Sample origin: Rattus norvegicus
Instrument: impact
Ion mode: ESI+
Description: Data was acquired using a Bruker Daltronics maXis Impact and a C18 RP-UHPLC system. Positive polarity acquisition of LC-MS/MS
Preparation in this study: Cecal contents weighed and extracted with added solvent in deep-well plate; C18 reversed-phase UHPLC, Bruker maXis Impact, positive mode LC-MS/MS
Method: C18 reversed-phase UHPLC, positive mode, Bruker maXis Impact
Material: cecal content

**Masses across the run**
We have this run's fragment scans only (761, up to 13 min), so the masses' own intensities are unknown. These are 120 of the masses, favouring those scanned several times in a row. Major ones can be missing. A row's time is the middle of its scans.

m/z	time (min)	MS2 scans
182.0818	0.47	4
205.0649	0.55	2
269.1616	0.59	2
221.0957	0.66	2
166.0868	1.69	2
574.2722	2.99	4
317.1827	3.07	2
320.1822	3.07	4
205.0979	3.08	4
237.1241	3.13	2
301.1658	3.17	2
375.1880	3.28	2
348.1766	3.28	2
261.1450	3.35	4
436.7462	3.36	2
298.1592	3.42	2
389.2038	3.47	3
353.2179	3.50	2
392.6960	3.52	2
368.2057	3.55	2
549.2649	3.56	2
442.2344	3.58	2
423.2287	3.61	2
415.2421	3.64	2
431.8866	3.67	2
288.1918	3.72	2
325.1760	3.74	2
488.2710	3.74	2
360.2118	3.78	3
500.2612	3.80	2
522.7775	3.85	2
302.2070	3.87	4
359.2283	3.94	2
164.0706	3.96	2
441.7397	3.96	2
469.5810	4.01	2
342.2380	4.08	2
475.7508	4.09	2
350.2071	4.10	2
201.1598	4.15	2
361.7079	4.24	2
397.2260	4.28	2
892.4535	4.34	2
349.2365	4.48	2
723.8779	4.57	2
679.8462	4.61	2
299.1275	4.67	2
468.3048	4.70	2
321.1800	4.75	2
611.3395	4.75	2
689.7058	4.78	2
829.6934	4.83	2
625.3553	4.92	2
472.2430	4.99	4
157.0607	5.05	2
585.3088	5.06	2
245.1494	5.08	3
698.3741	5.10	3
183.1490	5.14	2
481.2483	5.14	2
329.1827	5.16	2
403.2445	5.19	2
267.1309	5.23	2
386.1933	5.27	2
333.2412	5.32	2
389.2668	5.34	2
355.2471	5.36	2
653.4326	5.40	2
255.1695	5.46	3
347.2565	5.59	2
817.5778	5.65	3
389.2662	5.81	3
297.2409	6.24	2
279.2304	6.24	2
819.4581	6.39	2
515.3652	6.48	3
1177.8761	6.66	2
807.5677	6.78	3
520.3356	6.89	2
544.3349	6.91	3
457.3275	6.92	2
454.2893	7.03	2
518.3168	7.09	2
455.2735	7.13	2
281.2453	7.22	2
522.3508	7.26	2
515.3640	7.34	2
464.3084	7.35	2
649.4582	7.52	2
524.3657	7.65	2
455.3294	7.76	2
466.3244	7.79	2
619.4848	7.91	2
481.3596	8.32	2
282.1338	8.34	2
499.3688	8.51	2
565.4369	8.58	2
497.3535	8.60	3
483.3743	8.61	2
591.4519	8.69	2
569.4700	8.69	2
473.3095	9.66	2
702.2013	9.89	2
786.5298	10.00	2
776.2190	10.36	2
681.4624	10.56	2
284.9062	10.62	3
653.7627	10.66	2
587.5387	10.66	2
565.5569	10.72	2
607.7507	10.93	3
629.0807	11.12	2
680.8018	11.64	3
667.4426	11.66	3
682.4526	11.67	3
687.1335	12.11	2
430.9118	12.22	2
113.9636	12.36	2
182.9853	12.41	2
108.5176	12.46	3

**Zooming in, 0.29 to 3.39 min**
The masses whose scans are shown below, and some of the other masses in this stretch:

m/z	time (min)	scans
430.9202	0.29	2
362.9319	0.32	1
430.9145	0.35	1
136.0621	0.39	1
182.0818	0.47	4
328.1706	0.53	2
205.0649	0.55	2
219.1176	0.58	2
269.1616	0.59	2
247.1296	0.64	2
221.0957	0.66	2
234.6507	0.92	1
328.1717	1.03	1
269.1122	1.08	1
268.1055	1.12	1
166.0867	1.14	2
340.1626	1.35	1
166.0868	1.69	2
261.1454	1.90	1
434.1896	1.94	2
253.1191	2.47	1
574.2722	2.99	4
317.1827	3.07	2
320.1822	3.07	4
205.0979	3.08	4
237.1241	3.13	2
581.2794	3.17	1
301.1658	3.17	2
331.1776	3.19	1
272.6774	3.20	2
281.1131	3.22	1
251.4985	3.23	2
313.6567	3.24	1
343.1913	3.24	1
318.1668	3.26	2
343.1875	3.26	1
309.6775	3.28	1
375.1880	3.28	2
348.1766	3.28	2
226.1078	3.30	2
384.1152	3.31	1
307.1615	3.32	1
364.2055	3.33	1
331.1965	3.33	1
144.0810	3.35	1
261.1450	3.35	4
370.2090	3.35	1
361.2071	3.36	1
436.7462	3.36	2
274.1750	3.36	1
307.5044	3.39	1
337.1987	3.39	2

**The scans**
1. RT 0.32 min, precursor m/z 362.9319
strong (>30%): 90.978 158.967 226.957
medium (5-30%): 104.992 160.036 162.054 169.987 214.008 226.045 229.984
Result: Probably not a sample metabolite as such: salt cluster ion, C2H9O10SNa6+.

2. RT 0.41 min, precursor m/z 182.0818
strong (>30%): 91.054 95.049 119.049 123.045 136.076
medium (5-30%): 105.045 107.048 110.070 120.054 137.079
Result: Putatively Tyrosine (C9H11NO3, [M+H]+): NC(Cc1ccc(O)cc1)C(=O)O Regioisomers cannot be ruled out by MS2.
Assigned peaks:
  136.076 C8H10NO+ tyrosine immonium
  123.045 C7H7O2+ (loss of C2H5NO)
  119.049 C8H7O+ (loss of CH5NO2)
  107.048 C7H7O+ hydroxybenzyl
  95.049 C6H7O+ from *c1ccc(O)cc1
  91.054 C7H7+ benzyl/tropylium

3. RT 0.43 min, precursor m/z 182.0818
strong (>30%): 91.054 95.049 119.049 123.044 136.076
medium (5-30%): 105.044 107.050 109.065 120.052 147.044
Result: C9H11NO3, seen as [M+H]+. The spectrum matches Tyrosine, NC(Cc1ccc(O)cc1)C(=O)O (MSI level 2).
Assigned peaks:
  147.044 C9H7O2+ (loss of H2O + NH3)
  136.076 C8H10NO+ tyrosine immonium
  123.044 C7H7O2+ (loss of C2H5NO)
  119.049 C8H7O+ (loss of CH5NO2)
  109.065 C7H9O+ from *Cc1ccc(O)cc1
  107.050 C7H7O+ hydroxybenzyl
  95.049 C6H7O+ from *c1ccc(O)cc1
  91.054 C7H7+ benzyl/tropylium

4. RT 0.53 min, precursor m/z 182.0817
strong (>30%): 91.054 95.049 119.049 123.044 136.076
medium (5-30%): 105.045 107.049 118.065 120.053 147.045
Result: Level 2: Tyrosine | C9H11NO3 | [M+H]+ | NC(Cc1ccc(O)cc1)C(=O)O.
Assigned peaks:
  136.076 C8H10NO+ tyrosine immonium
  123.044 C7H7O2+ (loss of C2H5NO)
  119.049 C8H7O+ (loss of CH5NO2)
  118.065 C8H8N+ (loss of CH2O2 + H2O)
  107.049 C7H7O+ hydroxybenzyl
  95.049 C6H7O+ from *c1ccc(O)cc1
  91.054 C7H7+ benzyl/tropylium

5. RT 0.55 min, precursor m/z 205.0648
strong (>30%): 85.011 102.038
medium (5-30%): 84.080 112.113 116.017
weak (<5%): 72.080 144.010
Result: C7H13N2O3S+; most likely C7H12N2O3S as [M+H]+. No structure assigned. Class: Carboxylic acids and derivatives.
Candidates for C7H12N2O3S [M+H]+, with the chance of each:
  C=CSCC(N)C(=O)NCC(=O)O (in silico) (18%)
  2-[(2-methyl-1,3-thiazolidine-4-carbonyl)amino]acetic acid, CC1NC(C(=O)NCC(=O)O)CS1 (6%)
  something else (76%)
Assigned peaks:
  144.010 C5H6NO2S+ (loss of C2H7NO)
  116.017 C4H6NOS+ (loss of C3H7NO2)
  102.038 C4H8NS+
  85.011 C4H5S+
  84.080 C5H10N+
  72.080 C4H10N+

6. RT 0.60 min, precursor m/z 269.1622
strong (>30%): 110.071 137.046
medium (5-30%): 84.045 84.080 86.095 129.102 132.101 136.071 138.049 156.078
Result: C12H21N4O3+; most likely C12H20N4O3 as [M+H]+. No structure assigned. Class: Carboxylic acids and derivatives.
Candidates for C12H20N4O3 [M+H]+, with the chance of each:
  Histidinyl-Isoleucine, CCC(C)C(NC(=O)C(N)Cc1c[nH]cn1)C(=O)O (12%)
  Histidinyl-Leucine, CC(C)CC(NC(=O)C(N)Cc1c[nH]cn1)C(=O)O (10%)
  something else (78%)
Assigned peaks:
  137.046 C5H5N4O+
  136.071 C3H10N3O3+
  132.101 C6H14NO2+
  129.102 C6H13N2O+
  110.071 C5H8N3+
  86.095 C5H12N+
  84.080 C5H10N+
  84.045 C4H6NO+

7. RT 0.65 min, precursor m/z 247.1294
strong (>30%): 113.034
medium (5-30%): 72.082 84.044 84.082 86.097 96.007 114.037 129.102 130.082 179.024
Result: Best ion formula, uncertain: C10H19N2O5+.
Assigned peaks:
  129.102 C6H13N2O+
  113.034 C4H5N2O2+
  96.007 C4H2NO2+
  86.097 C5H12N+
  84.082 C5H10N+
  84.044 C4H6NO+
  72.082 C4H10N+

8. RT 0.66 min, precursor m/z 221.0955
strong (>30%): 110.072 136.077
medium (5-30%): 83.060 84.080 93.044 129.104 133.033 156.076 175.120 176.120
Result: By mass alone: 129.104 C6H13N2O+, 84.080 C5H10N+. Possible markers: 84.080 (lysine or pipecolate immonium). Candidate ion formulas, none certain: C8H17N2O3S+, score 0.11.

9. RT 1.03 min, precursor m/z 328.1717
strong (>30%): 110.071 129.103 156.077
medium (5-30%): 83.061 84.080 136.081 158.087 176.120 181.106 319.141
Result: By mass alone: 84.080 C5H10N+, 83.061 C4H7N2+. Possible markers: 84.080 (lysine or pipecolate immonium).

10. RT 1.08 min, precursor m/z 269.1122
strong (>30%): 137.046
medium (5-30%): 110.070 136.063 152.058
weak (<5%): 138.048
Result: Tentatively Ser-Tyr, NC(CO)C(=O)NC(Cc1ccc(O)cc1)C(=O)O or a related isomer (C12H16N2O5, [M+H]+). This scan alone may not settle the call.
Candidates for C12H16N2O5 [M+H]+, with the chance of each:
  Ser-Tyr, NC(CO)C(=O)NC(Cc1ccc(O)cc1)C(=O)O (37%)
  Tyrosyl-Serine, NC(Cc1ccc(O)cc1)C(=O)NC(CO)C(=O)O (3%)
  something else (60%)

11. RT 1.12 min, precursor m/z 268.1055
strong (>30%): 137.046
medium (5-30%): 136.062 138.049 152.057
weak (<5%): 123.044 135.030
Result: C10H14N5O4+; most likely C10H13N5O4 as [M+H]+. No structure assigned. This scan alone may not settle the call.
Candidates for C10H13N5O4 [M+H]+, with the chance of each:
  Adenosine, Nc1ncnc2c1ncn2C1OC(CO)C(O)C1O (19%)
  something else (81%)
Assigned peaks:
  137.046 C5H5N4O+
  136.062 C5H6N5+
  135.030 C5H3N4O+
  123.044 C7H7O2+

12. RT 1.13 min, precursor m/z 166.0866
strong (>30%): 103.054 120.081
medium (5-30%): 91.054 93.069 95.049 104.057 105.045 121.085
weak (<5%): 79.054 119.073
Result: [M+H]+, C9H11NO2, NC(Cc1ccccc1)C(=O)O, Phenylalanine [level 2].
Assigned peaks:
  120.081 C8H10N+ phenylalanine immonium
  103.054 C8H7+ (loss of CH5NO2)
  95.049 C6H7O+ (loss of C3H5NO)
  93.069 C7H9+ from *Cc1ccccc1
  91.054 C7H7+ benzyl/tropylium
  79.054 C6H7+ from *c1ccccc1

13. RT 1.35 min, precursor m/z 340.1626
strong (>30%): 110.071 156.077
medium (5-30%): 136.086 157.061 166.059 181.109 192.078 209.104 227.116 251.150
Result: Candidate ion formulas, none certain: C19H22N3O3+, score 0.56. If right, neutral C19H21N3O3, [M+H]+. If C19H22N3O3+: peaks explained: 227.116 C14H15N2O+, 192.078 C14H10N+, 166.059 C7H8N3O2+, 157.061 C6H9N2O3+, 156.077 C6H10N3O2+, 136.086 C7H10N3+, 110.071 C5H8N3+.

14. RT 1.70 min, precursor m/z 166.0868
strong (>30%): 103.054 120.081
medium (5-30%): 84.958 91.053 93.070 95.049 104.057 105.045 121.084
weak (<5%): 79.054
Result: C9H11NO2, seen as [M+H]+. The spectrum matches Phenylalanine, NC(Cc1ccccc1)C(=O)O (MSI level 2).
Assigned peaks:
  120.081 C8H10N+ phenylalanine immonium
  103.054 C8H7+ (loss of CH5NO2)
  95.049 C6H7O+ (loss of C3H5NO)
  93.070 C7H9+ from *Cc1ccccc1
  91.053 C7H7+ benzyl/tropylium
  79.054 C6H7+ from *c1ccccc1

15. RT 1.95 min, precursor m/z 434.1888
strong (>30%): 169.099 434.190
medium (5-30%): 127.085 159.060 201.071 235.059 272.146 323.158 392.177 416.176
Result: C17H32N5O4S2+; most likely C17H31N5O4S2 as [M+H]+. No structure assigned. This scan alone may not settle the call.
Assigned peaks:
  434.190 C17H32N5O4S2+ (precursor)
  416.176 C17H30N5O3S2+ (loss of H2O)
  392.177 C15H30N5O3S2+ (loss of C2H2O)
  323.158 C12H27N4O2S2+
  169.099 C13H13+
  127.085 C6H11N2O+

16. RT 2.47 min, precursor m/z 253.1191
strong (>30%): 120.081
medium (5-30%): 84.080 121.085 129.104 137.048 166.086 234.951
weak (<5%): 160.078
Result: Tentatively Ser-phe, NC(CO)C(=O)NC(Cc1ccccc1)C(=O)O or a related isomer (C12H16N2O4, [M+H]+).
Candidates for C12H16N2O4 [M+H]+, with the chance of each:
  Ser-phe, NC(CO)C(=O)NC(Cc1ccccc1)C(=O)O (35%)
  something else (65%)
Assigned peaks:
  166.086 C9H12NO2+ (loss of C3H5NO2)
  120.081 C8H10N+
  84.080 C5H10N+

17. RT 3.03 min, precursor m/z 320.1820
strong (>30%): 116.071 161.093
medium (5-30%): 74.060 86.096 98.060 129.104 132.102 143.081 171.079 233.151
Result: C13H26N3O6+; most likely C13H25N3O6 as [M+H]+. No structure assigned.
Candidates for C13H25N3O6 [M+H]+, with the chance of each:
  Ser-Thr-Ile, CCC(C)C(NC(=O)C(NC(=O)C(N)CO)C(C)O)C(=O)O (11%)
  Ser-Thr-Leu, CC(C)CC(NC(=O)C(NC(=O)C(N)CO)C(C)O)C(=O)O (10%)
  something else (79%)
Assigned peaks:
  171.079 C12H11O+
  161.093 C6H13N2O3+
  143.081 C6H11N2O2+
  132.102 C6H14NO2+
  116.071 C5H10NO2+
  98.060 C5H8NO+
  86.096 C5H12N+
  74.060 C3H8NO+

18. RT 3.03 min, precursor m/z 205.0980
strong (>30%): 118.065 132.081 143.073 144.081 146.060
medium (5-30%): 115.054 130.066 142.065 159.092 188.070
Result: Level 2: Tryptophan | C11H12N2O2 | [M+H]+ | NC(Cc1c[nH]c2ccccc12)C(=O)O No standard was run, so an isomer is possible.
Assigned peaks:
  188.070 C11H10NO2+ (loss of NH3)
  159.092 C10H11N2+ tryptophan immonium
  146.060 C9H8NO+ (loss of C2H5NO)
  144.081 C10H10N+ (loss of CH3NO2)
  142.065 C10H8N+ (loss of CH5NO2)
  132.081 C9H10N+ from *Cc1c[nH]c2ccccc12
  130.066 C9H8N+ indolylmethyl (quinolinium)
  118.065 C8H8N+ from *c1c[nH]c2ccccc12
  115.054 C9H7+ (loss of C2H6N2O2)

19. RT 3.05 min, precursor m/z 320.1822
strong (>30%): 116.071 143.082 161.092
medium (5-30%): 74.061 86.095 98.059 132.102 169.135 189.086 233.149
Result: C13H26N3O6+; most likely C13H25N3O6 as [M+H]+. No structure assigned.
Candidates for C13H25N3O6 [M+H]+, with the chance of each:
  Ser-Thr-Ile, CCC(C)C(NC(=O)C(NC(=O)C(N)CO)C(C)O)C(=O)O (11%)
  Ser-Thr-Leu, CC(C)CC(NC(=O)C(NC(=O)C(N)CO)C(C)O)C(=O)O (10%)
  something else (79%)
Assigned peaks:
  233.149 C10H21N2O4+ (loss of C3H5NO2)
  189.086 C7H13N2O4+
  169.135 C9H17N2O+
  161.092 C6H13N2O3+
  143.082 C6H11N2O2+
  132.102 C6H14NO2+
  116.071 C5H10NO2+
  98.059 C5H8NO+
  86.095 C5H12N+
  74.061 C3H8NO+

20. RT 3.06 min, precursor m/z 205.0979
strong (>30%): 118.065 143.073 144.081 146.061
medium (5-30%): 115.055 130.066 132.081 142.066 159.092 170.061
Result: [M+H]+, C11H12N2O2, NC(Cc1c[nH]c2ccccc12)C(=O)O, Tryptophan [level 2].
Assigned peaks:
  159.092 C10H11N2+ tryptophan immonium
  146.061 C9H8NO+ (loss of C2H5NO)
  144.081 C10H10N+ (loss of CH3NO2)
  142.066 C10H8N+ (loss of CH5NO2)
  132.081 C9H10N+ from *Cc1c[nH]c2ccccc12
  130.066 C9H8N+ indolylmethyl (quinolinium)
  118.065 C8H8N+ from *c1c[nH]c2ccccc12
  115.055 C9H7+ (loss of C2H6N2O2)

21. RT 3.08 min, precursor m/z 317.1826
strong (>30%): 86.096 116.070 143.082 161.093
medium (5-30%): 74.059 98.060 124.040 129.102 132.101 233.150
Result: C13H25N4O5+; most likely C13H24N4O5 as [M+H]+. No structure assigned. This scan alone may not settle the call.
Assigned peaks:
  233.150 C10H21N2O4+ (loss of C3H4N2O)
  161.093 C6H13N2O3+
  143.082 C6H11N2O2+
  132.101 C6H14NO2+
  129.102 C6H13N2O+
  124.040 C6H6NO2+
  116.070 C5H10NO2+
  98.060 C5H8NO+
  86.096 C5H12N+
  74.059 C3H8NO+

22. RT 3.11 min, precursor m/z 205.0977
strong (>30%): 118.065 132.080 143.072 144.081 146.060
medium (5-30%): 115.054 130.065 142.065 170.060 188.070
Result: Level 2: Tryptophan | C11H12N2O2 | [M+H]+ | NC(Cc1c[nH]c2ccccc12)C(=O)O A positional isomer or stereoisomer could give the same spectrum.
Assigned peaks:
  188.070 C11H10NO2+ (loss of NH3)
  170.060 C11H8NO+ (loss of H2O + NH3)
  146.060 C9H8NO+ (loss of C2H5NO)
  144.081 C10H10N+ (loss of CH3NO2)
  142.065 C10H8N+ (loss of CH5NO2)
  132.080 C9H10N+ from *Cc1c[nH]c2ccccc12
  130.065 C9H8N+ indolylmethyl (quinolinium)
  118.065 C8H8N+ from *c1c[nH]c2ccccc12
  115.054 C9H7+ (loss of C2H6N2O2)

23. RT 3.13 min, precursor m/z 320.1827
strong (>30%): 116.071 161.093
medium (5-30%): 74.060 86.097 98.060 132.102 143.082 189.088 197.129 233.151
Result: C13H26N3O6+; most likely C13H25N3O6 as [M+H]+. No structure assigned.
Candidates for C13H25N3O6 [M+H]+, with the chance of each:
  Ser-Thr-Ile, CCC(C)C(NC(=O)C(NC(=O)C(N)CO)C(C)O)C(=O)O (11%)
  Ser-Thr-Leu, CC(C)CC(NC(=O)C(NC(=O)C(N)CO)C(C)O)C(=O)O (10%)
  something else (79%)
Assigned peaks:
  197.129 C10H17N2O2+
  161.093 C6H13N2O3+
  143.082 C6H11N2O2+
  132.102 C6H14NO2+
  116.071 C5H10NO2+
  98.060 C5H8NO+
  86.097 C5H12N+
  74.060 C3H8NO+

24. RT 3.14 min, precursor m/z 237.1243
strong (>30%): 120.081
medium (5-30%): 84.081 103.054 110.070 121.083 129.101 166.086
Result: C12H17N2O3+; most likely C12H16N2O3 as [M+H]+. No structure assigned. Class: Carboxylic acids and derivatives.
Assigned peaks:
  166.086 C9H12NO2+ (loss of C3H5NO)
  129.101 C6H13N2O+
  120.081 C8H10N+
  103.054 C8H7+
  84.081 C5H10N+

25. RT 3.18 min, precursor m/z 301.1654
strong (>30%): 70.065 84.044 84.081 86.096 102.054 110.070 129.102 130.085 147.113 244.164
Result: By mass alone: 102.054 C4H8NO2+, 86.096 C5H12N+, 84.081 C5H10N+, 70.065 C4H8N+. Possible markers: 86.096 (leucine or isoleucine immonium), 84.081 (lysine or pipecolate immonium), 70.065 (proline immonium). Candidate ion formulas, none certain: C16H21N4O2+, score 0.31.

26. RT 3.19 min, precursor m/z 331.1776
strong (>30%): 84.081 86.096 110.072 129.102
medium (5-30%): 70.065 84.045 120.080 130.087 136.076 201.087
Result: By mass alone: 86.096 C5H12N+, 84.081 C5H10N+, 84.045 C4H6NO+, 70.065 C4H8N+. Possible markers: 86.096 (leucine or isoleucine immonium), 84.081 (lysine or pipecolate immonium), 84.045 (glutamate or glutamine fragment). Candidate ion formulas, none certain: C15H28N2O4P+, score 0.14.

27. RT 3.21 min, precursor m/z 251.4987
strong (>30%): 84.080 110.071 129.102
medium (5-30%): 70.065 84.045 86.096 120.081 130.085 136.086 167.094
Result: No annotation.

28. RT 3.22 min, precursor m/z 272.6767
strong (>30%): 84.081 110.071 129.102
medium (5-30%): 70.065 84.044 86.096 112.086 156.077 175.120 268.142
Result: By mass alone: 70.065 C4H8N+. Possible markers: 70.065 (proline immonium).

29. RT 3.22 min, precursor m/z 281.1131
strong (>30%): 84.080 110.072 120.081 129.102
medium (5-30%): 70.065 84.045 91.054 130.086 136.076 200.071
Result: [M+H]+ of C13H16N2O5; probably Asp-Phe, NC(CC(=O)O)C(=O)NC(Cc1ccccc1)C(=O)O or a near isomer. Class: Carboxylic acids and derivatives.
Assigned peaks:
  200.071 C12H10NO2+
  136.076 C8H10NO+
  130.086 C6H12NO2+
  129.102 C6H13N2O+
  120.081 C8H10N+
  91.054 C7H7+
  84.080 C5H10N+
  84.045 C4H6NO+
  70.065 C4H8N+

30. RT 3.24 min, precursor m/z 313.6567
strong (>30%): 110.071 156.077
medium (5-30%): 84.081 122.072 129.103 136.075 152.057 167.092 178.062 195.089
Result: By mass alone: 84.081 C5H10N+. Possible markers: 84.081 (lysine or pipecolate immonium).

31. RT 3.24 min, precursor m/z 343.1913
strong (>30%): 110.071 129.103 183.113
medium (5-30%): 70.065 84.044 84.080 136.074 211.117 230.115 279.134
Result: By mass alone: 84.080 C5H10N+, 70.065 C4H8N+. Possible markers: 84.080 (lysine or pipecolate immonium), 70.065 (proline immonium).

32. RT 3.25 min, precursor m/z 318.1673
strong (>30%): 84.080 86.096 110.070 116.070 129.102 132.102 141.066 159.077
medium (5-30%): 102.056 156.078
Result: C13H24N3O6+; most likely C13H23N3O6 as [M+H]+. No structure assigned.
Candidates for C13H23N3O6 [M+H]+, with the chance of each:
  Asp-Ala-Ile, CCC(C)C(NC(=O)C(C)NC(=O)C(N)CC(=O)O)C(=O)O (13%)
  Asp-Ala-Leu, CC(C)CC(NC(=O)C(C)NC(=O)C(N)CC(=O)O)C(=O)O (3%)
  something else (84%)
Assigned peaks:
  159.077 C6H11N2O3+
  141.066 C6H9N2O2+
  132.102 C6H14NO2+
  129.102 C6H13N2O+
  116.070 C5H10NO2+
  110.070 C5H8N3+
  102.056 C4H8NO2+
  86.096 C5H12N+
  84.080 C5H10N+

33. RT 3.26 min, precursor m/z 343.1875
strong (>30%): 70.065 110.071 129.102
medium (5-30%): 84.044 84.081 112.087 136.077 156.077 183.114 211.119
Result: By mass alone: 84.081 C5H10N+, 70.065 C4H8N+. Possible markers: 84.081 (lysine or pipecolate immonium), 70.065 (proline immonium).

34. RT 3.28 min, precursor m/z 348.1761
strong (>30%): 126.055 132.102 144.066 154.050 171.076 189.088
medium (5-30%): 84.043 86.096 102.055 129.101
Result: C14H26N3O7+; most likely C14H25N3O7 as [M+H]+. No structure assigned.
Candidates for C14H25N3O7 [M+H]+, with the chance of each:
  Ser-Glu-Leu, CC(C)CC(NC(=O)C(CCC(=O)O)NC(=O)C(N)CO)C(=O)O (12%)
  Ser-Glu-Ile, CCC(C)C(NC(=O)C(CCC(=O)O)NC(=O)C(N)CO)C(=O)O (10%)
  something else (78%)
Assigned peaks:
  189.088 C7H13N2O4+
  171.076 C7H11N2O3+
  154.050 C7H8NO3+
  144.066 C6H10NO3+
  132.102 C6H14NO2+
  129.101 C6H13N2O+
  126.055 C6H8NO2+
  102.055 C4H8NO2+
  86.096 C5H12N+
  84.043 C4H6NO+

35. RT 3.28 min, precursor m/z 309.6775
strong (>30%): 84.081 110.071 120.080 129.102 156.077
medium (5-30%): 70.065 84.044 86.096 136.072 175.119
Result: By mass alone: 86.096 C5H12N+, 84.081 C5H10N+, 70.065 C4H8N+. Possible markers: 86.096 (leucine or isoleucine immonium), 84.081 (lysine or pipecolate immonium), 70.065 (proline immonium).

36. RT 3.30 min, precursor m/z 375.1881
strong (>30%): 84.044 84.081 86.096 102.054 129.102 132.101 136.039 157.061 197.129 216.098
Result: C15H27N4O7+; most likely C15H26N4O7 as [M+H]+. No structure assigned.
Assigned peaks:
  197.129 C10H17N2O2+
  157.061 C6H9N2O3+
  136.039 C7H6NO2+
  132.101 C6H14NO2+
  129.102 C6H13N2O+
  102.054 C4H8NO2+
  86.096 C5H12N+
  84.081 C5H10N+
  84.044 C4H6NO+

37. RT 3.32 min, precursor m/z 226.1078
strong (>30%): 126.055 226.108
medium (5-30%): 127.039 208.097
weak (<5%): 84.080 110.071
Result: C11H16NO4+; most likely C11H15NO4 as [M+H]+. No structure assigned.
Candidates for C11H15NO4 [M+H]+, with the chance of each:
  5-(3-hydroxy-2-methyl-4-oxo-1-pyridinyl)pentanoic acid, Cc1c(O)c(=O)ccn1CCCCC(=O)O (22%)
  something else (78%)
Assigned peaks:
  226.108 C11H16NO4+ (precursor)
  208.097 C11H14NO3+ (loss of H2O)
  127.039 C6H7O3+ (loss of C5H9NO)
  126.055 C6H8NO2+
  84.080 C5H10N+

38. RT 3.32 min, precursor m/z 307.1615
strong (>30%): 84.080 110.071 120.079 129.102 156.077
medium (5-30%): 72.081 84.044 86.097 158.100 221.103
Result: By mass alone: 86.097 C5H12N+, 84.080 C5H10N+, 72.081 C4H10N+. Possible markers: 86.097 (leucine or isoleucine immonium), 84.080 (lysine or pipecolate immonium). Candidate ion formulas, none certain: C16H23N2O4+, score 0.08.

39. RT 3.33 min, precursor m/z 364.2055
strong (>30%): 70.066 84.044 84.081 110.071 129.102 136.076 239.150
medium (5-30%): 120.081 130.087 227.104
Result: By mass alone: 130.087 C6H12NO2+, 84.081 C5H10N+, 70.066 C4H8N+. Possible markers: 84.081 (lysine or pipecolate immonium), 70.066 (proline immonium). Candidate ion formulas, none certain: C15H30N3O7+, score 0.11.

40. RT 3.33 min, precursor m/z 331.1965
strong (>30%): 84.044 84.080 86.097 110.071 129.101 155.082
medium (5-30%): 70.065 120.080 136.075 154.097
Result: By mass alone: 86.097 C5H12N+, 84.080 C5H10N+, 70.065 C4H8N+. Possible markers: 86.097 (leucine or isoleucine immonium), 84.080 (lysine or pipecolate immonium), 70.065 (proline immonium). Candidate ion formulas, none certain: C14H27N4O5+, score 0.09.

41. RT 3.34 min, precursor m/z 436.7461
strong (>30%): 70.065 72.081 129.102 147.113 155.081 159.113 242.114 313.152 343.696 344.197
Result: By mass alone: 72.081 C4H10N+, 70.065 C4H8N+. Possible markers: 70.065 (proline immonium).

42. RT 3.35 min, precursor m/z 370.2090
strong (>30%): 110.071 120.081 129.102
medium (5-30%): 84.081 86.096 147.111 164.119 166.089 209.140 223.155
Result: C16H28N5O5+; most likely C16H27N5O5 as [M+H]+. No structure assigned.
Assigned peaks:
  147.111 C6H15N2O2+
  129.102 C6H13N2O+
  120.081 C8H10N+
  110.071 C5H8N3+
  86.096 C5H12N+
  84.081 C5H10N+

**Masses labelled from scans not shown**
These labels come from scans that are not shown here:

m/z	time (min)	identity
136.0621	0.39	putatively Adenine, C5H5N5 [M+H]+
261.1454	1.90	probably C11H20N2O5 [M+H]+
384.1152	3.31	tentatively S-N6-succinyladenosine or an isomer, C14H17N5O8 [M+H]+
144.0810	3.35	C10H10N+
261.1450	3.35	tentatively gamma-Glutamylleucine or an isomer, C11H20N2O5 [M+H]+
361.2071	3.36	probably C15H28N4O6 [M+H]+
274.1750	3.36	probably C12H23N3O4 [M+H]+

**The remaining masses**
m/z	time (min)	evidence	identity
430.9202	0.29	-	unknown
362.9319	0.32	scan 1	probably a salt cluster ion
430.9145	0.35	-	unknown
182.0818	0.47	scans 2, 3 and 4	putatively Tyrosine, C9H11NO3 [M+H]+
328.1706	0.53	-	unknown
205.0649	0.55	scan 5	probably C7H12N2O3S [M+H]+
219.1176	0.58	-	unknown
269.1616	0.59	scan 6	probably C12H20N4O3 [M+H]+
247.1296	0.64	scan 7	tentatively C10H19N2O5+
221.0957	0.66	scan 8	unknown
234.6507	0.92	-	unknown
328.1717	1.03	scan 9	unknown
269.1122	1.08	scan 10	tentatively Ser-Tyr or an isomer, C12H16N2O5 [M+H]+
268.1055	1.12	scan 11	probably C10H13N5O4 [M+H]+
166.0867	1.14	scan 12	putatively Phenylalanine, C9H11NO2 [M+H]+
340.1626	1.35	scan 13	unknown
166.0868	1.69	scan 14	putatively Phenylalanine, C9H11NO2 [M+H]+
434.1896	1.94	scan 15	probably C17H31N5O4S2 [M+H]+
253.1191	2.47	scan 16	tentatively Ser-phe or an isomer, C12H16N2O4 [M+H]+
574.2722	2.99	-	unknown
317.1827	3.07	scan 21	probably C13H24N4O5 [M+H]+
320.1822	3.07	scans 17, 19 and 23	probably C13H25N3O6 [M+H]+
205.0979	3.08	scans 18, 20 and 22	putatively Tryptophan, C11H12N2O2 [M+H]+
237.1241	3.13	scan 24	probably C12H16N2O3 [M+H]+
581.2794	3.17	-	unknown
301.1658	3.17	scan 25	unknown
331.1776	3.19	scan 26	unknown
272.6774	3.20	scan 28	unknown
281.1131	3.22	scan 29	likely Asp-Phe or an isomer, C13H16N2O5 [M+H]+
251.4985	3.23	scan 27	unknown
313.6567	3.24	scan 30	unknown
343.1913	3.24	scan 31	unknown
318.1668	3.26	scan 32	probably C13H23N3O6 [M+H]+
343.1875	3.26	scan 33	unknown
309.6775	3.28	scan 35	unknown
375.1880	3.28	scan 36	probably C15H26N4O7 [M+H]+
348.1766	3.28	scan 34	probably C14H25N3O7 [M+H]+
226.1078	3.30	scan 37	probably C11H15NO4 [M+H]+
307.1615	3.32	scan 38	unknown
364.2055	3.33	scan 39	unknown
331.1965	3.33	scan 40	unknown
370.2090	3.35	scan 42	probably C16H27N5O5 [M+H]+
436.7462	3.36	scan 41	unknown
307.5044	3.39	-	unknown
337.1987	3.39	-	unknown